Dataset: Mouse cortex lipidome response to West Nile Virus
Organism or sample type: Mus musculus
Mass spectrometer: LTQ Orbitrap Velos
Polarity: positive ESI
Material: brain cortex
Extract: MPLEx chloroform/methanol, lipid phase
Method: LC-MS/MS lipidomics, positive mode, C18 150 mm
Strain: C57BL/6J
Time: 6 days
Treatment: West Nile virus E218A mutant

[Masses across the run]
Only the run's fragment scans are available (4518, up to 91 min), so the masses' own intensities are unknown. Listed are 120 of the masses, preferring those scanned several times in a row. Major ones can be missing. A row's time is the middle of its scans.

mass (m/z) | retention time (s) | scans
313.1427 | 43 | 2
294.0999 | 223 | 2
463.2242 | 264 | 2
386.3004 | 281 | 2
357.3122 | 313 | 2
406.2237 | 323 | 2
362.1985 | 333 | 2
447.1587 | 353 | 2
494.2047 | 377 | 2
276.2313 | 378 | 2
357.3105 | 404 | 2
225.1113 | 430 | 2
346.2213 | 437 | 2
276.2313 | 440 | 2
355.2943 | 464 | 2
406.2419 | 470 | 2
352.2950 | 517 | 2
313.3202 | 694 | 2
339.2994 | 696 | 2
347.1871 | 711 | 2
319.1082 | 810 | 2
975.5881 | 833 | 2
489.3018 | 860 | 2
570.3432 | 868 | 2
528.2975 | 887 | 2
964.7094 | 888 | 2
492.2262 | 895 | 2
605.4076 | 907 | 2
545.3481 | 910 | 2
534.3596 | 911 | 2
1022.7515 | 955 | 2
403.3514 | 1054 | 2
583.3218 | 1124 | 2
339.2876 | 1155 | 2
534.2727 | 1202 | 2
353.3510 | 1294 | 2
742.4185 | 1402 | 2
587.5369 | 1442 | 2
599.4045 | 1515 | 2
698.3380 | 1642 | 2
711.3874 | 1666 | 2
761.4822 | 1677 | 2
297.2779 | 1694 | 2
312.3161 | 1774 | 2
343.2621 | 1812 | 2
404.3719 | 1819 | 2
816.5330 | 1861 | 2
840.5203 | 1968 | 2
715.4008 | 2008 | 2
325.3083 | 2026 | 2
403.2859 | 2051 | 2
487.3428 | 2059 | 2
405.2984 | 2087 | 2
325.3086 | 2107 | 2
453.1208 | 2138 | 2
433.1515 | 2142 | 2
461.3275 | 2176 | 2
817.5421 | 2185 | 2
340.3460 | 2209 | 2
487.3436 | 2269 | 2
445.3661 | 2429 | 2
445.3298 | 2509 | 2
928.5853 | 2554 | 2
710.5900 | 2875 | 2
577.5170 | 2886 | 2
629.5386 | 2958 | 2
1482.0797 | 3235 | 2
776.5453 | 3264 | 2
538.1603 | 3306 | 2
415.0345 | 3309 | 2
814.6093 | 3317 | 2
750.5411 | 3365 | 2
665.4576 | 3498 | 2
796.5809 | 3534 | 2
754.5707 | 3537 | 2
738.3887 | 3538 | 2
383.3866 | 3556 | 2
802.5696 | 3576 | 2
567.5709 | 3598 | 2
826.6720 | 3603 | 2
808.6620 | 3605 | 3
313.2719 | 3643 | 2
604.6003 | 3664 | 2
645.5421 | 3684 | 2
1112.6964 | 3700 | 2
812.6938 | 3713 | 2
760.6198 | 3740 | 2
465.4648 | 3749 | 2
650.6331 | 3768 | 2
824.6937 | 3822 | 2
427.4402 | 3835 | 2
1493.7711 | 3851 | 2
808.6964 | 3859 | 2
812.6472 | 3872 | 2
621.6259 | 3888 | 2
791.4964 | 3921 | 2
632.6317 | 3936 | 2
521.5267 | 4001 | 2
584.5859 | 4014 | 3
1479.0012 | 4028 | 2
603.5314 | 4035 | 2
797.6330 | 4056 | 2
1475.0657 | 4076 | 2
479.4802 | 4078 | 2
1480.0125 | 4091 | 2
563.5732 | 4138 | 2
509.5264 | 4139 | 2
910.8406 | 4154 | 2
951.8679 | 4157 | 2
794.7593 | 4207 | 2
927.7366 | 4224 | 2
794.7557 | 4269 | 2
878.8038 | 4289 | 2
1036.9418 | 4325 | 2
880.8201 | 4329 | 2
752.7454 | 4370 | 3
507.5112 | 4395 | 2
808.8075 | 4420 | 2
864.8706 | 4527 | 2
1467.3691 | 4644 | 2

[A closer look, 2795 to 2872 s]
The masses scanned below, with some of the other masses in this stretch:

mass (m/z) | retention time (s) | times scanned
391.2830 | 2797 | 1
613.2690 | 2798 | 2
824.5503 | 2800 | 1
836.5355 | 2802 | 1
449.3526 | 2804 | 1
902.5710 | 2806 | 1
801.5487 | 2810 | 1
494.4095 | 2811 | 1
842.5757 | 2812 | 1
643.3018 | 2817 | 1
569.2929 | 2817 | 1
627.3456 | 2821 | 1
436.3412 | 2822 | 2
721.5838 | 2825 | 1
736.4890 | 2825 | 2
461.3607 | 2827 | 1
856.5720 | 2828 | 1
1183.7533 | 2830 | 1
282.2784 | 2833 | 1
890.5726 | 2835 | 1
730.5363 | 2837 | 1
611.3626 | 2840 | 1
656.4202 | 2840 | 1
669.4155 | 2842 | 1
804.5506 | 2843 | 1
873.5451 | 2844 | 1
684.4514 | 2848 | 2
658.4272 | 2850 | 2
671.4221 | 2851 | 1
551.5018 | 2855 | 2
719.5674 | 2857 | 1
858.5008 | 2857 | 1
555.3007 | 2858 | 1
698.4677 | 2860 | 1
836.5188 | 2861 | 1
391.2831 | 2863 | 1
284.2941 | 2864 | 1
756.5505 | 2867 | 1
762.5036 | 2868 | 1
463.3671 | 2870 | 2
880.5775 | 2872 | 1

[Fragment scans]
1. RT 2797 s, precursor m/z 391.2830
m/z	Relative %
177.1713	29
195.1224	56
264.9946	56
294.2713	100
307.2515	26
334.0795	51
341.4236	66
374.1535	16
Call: Ion formula probably C24H39O4+. This scan alone may not settle the call.

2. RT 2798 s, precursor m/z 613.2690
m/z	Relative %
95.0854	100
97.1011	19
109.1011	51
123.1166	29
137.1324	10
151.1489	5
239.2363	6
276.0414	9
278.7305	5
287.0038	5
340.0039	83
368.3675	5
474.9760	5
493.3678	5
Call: By mass alone: 137.1324 C10H17+, 123.1166 C9H15+, 109.1011 C8H13+, 97.1011 C7H13+, 95.0854 C7H11+. No confident formula. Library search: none.

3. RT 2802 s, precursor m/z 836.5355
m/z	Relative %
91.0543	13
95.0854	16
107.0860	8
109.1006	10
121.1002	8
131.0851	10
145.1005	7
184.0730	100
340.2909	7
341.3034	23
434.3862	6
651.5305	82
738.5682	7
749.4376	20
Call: By mass alone: 145.1005 C11H13+, 131.0851 C10H11+, 109.1006 C8H13+, 107.0860 C8H11+, 95.0854 C7H11+, 91.0543 C7H7+. No confident formula. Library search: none.

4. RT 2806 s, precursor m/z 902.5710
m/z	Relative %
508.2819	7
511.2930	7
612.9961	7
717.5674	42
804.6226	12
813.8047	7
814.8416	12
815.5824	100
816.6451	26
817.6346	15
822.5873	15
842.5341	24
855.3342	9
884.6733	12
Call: Ion formula probably C47H85NO13P+.

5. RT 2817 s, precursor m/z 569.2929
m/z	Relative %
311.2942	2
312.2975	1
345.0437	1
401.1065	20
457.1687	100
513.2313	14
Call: Mass differences fit C4H8 to 513.2313. Ranked ion formulas (unconfirmed): C29H45O11+ 0.84. If C29H45O11+: assigned ions: 513.2313 C25H37O11+, 457.1687 C21H29O11+, 401.1065 C17H21O11+. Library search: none.

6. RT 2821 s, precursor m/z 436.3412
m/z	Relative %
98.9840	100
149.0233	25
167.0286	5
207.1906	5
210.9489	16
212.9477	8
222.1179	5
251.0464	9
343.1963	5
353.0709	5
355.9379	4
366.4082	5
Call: Ion formula probably C26H46NO4+. Much of the strong signal is not assigned to this ion.

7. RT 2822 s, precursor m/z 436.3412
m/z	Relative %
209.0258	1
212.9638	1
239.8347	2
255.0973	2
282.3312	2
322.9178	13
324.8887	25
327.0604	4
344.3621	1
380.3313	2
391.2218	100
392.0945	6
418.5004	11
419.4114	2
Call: Ion formula probably C26H46NO4+. This scan alone may not settle the call. Much of the strong signal is not assigned to this ion.

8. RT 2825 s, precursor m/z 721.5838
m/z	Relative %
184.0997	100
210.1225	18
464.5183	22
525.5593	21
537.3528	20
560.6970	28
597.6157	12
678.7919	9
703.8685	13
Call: Ion formula probably C39H82N2O7P+. This scan alone may not settle the call. (p = 0.68).
Assigned peaks:
  184.0997: C12H12N2+•
  464.5183: C32H66N+
  525.5593: C35H73O2+

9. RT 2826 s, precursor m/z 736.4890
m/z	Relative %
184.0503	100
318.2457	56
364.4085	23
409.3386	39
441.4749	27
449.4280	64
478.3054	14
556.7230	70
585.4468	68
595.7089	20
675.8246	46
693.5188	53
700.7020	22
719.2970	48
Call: The ion is C41H71NO8P+. This scan alone may not settle the call.

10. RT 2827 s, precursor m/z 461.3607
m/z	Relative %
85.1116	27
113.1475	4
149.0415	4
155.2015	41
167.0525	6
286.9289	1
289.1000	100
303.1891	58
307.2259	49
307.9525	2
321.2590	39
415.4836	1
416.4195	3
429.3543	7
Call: Ion formula probably C29H49O4+. This ion alone may not settle the call. Much of the strong signal is not assigned to this ion.

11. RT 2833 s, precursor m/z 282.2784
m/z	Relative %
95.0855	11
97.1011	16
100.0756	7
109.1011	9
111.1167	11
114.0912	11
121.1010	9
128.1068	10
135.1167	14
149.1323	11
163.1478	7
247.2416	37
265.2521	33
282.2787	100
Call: A weak lead: FA 18:1 amide, C18H35NO, [M+H]+. (p = 0.53).
Assigned peaks:
  95.0855: C7H11+
  97.1011: C7H13+
  100.0756: C5H10NO+
  109.1011: C8H13+
  111.1167: C8H15+
  114.0912: C6H12NO+
  121.1010: C9H13+
  128.1068: C7H14NO+
  135.1167: C10H15+
  149.1323: C11H17+
  247.2416: C18H31+
  265.2521: C18H33O+
  282.2787: precursor

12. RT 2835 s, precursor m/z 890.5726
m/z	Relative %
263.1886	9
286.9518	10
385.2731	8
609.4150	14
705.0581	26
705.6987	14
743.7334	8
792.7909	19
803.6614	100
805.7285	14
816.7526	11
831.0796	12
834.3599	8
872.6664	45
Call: Ion formula probably C46H85NO13P+. This ion alone may not settle the call. Much of the strong signal is not assigned to this ion.

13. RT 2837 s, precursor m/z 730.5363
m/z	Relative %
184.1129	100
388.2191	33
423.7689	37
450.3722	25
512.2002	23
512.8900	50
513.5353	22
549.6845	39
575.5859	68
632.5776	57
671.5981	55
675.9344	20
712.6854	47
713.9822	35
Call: Ion formula probably C40H77NO8P+. This scan alone may not settle the call.

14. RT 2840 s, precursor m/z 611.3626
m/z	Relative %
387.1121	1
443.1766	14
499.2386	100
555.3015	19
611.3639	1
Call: Ion formula probably C40H52O3P+. (p = 0.66). Class: Benzene and substituted derivatives.
Assigned peaks:
  443.1766: C28H28O3P+
  499.2386: C32H36O3P+
  555.3015: C36H44O3P+
  611.3639: precursor
Candidates for C40H51O3P [M+H]+, with the chance of each:
  CC(C)(C)c1ccc(OP(Oc2ccc(-c3ccccc3)cc2)Oc2ccc(C(C)(C)C)cc2C(C)(C)C)c(C(C)(C)C)c1 (in silico), p=10%
  other, p=90%

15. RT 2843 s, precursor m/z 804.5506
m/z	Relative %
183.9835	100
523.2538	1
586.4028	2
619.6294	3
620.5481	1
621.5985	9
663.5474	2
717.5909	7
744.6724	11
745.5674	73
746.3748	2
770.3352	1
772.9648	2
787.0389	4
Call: Ion formula probably C46H79NO8P+. Much of the strong signal is not assigned to this ion.

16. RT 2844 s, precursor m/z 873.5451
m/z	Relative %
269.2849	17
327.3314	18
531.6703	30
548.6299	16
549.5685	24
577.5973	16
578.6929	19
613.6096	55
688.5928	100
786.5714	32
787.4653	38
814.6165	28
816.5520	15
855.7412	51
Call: Ion formula probably C46H82O13P+. This scan alone may not settle the call. Much of the strong signal is not assigned to this ion.

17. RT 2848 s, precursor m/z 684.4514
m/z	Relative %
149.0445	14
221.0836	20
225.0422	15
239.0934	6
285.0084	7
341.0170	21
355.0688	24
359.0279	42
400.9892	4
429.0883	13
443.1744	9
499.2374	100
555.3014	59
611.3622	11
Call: Likely siloxane background ion. (p = 0.95)

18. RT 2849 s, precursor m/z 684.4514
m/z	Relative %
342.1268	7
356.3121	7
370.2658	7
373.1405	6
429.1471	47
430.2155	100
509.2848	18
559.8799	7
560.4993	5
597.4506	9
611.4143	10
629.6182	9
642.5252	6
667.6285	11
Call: Likely siloxane background ion. This scan alone may not settle the call. (p = 0.93)

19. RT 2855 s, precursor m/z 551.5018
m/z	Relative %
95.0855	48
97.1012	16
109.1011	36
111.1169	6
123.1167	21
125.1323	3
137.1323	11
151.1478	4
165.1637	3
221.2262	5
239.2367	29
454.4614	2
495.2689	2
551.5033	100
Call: The ion is C35H67O4+. (p = 1.00). Class: Glycerolipids.
Assigned peaks:
  95.0855: C7H11+
  97.1012: C7H13+
  109.1011: C8H13+
  111.1169: C8H15+
  123.1167: C9H15+
  125.1323: C9H17+
  137.1323: C10H17+
  151.1478: C11H19+
  165.1637: C12H21+
  221.2262: C16H29+
  239.2367: C16H31O+
  551.5033: precursor

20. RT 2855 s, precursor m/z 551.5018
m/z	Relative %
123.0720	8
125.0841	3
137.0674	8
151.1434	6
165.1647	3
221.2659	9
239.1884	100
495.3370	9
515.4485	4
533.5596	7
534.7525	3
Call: The ion is C35H67O4+. This scan alone may not settle the call.

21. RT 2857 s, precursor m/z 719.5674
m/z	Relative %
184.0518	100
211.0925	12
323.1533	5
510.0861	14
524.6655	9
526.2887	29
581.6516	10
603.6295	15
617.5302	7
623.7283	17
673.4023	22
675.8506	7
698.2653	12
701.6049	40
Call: Ion formula probably C39H80N2O7P+. This scan alone may not settle the call.

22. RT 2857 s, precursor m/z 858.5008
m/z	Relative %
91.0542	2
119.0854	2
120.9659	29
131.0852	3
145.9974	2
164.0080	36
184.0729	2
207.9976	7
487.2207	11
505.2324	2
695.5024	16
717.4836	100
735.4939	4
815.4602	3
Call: Probably PE 44:12, C49H74NO8P, as [M+Na]+. (p = 0.76).
Assigned peaks:
  164.0080: C2H8NNaO4P+
  207.9976: C3H8NNaO6P+
  487.2207: C25H37NaO6P+
  717.4836: C47H66NaO4+

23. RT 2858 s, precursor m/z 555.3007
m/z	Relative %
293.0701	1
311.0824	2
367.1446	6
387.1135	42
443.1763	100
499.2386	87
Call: Ion C36H44O3P+, likely [M+H]+ of C36H43O3P; structure open. (p = 0.86). Class: Benzene and substituted derivatives.
Assigned peaks:
  367.1446: C22H24O3P+
  387.1135: C24H20O3P+
  443.1763: C28H28O3P+
  499.2386: C32H36O3P+

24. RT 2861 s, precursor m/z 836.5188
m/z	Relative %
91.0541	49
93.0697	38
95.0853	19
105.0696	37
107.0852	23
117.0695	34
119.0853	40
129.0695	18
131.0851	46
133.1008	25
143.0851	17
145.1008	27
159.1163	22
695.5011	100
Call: Comes out with scan 22, and together they fit one molecule, C49H74NO8P, as [M+Na]+ there and [M+H]+ here. phosphatidylethanolamine; PE 44:12; C49H74NO8P; [M+H]+. Only the total of carbons and double bonds is known.
Assigned peaks:
  91.0541: C7H7+
  93.0697: C7H9+
  95.0853: C7H11+
  105.0696: C8H9+
  107.0852: C8H11+
  117.0695: C9H9+
  119.0853: C9H11+
  129.0695: C10H9+
  131.0851: C10H11+
  133.1008: C10H13+
  143.0851: C11H11+
  145.1008: C11H13+
  159.1163: C12H15+
  695.5011: C47H67O4+

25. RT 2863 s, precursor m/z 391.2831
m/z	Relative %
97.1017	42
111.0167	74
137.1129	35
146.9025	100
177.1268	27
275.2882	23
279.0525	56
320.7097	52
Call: Ion formula probably C24H39O4+. This scan alone may not settle the call.

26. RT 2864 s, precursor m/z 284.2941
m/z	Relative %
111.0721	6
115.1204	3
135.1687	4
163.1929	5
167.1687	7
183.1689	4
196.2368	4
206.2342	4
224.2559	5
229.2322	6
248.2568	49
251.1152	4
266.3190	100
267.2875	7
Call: Ion formula probably C18H38NO+. Much of the strong signal is not assigned to this ion.

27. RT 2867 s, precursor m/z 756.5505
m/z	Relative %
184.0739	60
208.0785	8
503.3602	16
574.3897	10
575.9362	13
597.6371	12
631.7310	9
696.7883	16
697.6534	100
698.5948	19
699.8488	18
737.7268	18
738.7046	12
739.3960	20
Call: Fragments are those of a phosphatidylcholine. Mass fits PC 34:3, C42H78NO8P, as [M+H]+.
Assigned peaks:
  184.0739: C5H15NO4P+
  503.3602: C30H49NO5+•

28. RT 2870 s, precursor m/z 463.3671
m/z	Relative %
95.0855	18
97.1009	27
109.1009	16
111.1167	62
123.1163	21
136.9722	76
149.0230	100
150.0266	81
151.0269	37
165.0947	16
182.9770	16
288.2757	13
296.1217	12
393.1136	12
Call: By mass alone: 123.1163 C9H15+, 111.1167 C8H15+, 109.1009 C8H13+, 97.1009 C7H13+, 95.0855 C7H11+. No confident formula. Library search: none.

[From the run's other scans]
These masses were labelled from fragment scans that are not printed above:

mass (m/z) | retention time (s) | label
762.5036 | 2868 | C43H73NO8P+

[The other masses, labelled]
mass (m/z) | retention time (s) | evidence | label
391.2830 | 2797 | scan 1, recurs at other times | tentatively C24H39O4+ (perhaps background, or a peak's tail)
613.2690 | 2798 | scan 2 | unknown
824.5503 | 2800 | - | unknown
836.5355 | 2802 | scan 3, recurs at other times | unknown (perhaps background, or a peak's tail)
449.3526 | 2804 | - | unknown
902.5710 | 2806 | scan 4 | tentatively C47H85NO13P+
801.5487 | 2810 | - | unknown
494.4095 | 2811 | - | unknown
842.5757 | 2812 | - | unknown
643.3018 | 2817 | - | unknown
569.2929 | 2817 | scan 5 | unknown
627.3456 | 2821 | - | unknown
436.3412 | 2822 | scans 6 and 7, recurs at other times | tentatively C26H46NO4+ (the spectrum may be mixed) (perhaps background, or a peak's tail)
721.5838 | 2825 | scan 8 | tentatively C39H82N2O7P+
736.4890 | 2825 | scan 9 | probably C41H71NO8P+
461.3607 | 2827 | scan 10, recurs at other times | tentatively C29H49O4+ (the spectrum may be mixed) (perhaps background, or a peak's tail)
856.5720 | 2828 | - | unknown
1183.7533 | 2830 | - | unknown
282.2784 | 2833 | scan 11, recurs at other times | tentatively FA 18:1 amide, C18H35NO [M+H]+, usually a lab contaminant (perhaps background, or a peak's tail)
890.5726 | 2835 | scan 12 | tentatively C46H85NO13P+ (the spectrum may be mixed)
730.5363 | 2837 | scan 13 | tentatively C40H77NO8P+
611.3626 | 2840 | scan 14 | tentatively C40H52O3P+
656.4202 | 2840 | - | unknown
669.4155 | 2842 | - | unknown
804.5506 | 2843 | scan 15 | tentatively C46H79NO8P+ (the spectrum may be mixed)
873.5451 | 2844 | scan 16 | tentatively C46H82O13P+ (the spectrum may be mixed)
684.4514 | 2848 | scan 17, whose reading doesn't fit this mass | unknown
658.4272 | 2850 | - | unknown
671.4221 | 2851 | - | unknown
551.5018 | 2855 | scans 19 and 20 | C35H67O4+
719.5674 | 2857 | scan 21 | tentatively C39H80N2O7P+
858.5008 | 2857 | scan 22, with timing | probably [M+Na]+ of the molecule that gives 836.5188 (PE 44:12)
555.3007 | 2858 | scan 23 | probably C36H43O3P [M+H]+
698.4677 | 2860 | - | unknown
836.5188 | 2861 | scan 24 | PE 44:12, C49H74NO8P [M+H]+
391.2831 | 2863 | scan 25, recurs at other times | tentatively C24H39O4+ (perhaps background, or a peak's tail)
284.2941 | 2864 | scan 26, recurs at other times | tentatively C18H38NO+ (the spectrum may be mixed) (perhaps background, or a peak's tail)
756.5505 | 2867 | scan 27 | PC 34:3, C42H78NO8P [M+H]+
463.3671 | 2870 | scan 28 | unknown
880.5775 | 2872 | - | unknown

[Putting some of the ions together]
- At 2861 s, 2 masses probably come from one molecule, PE 44:12 (C49H74NO8P): 836.5188 [M+H]+ and 858.5008 [M+Na]+.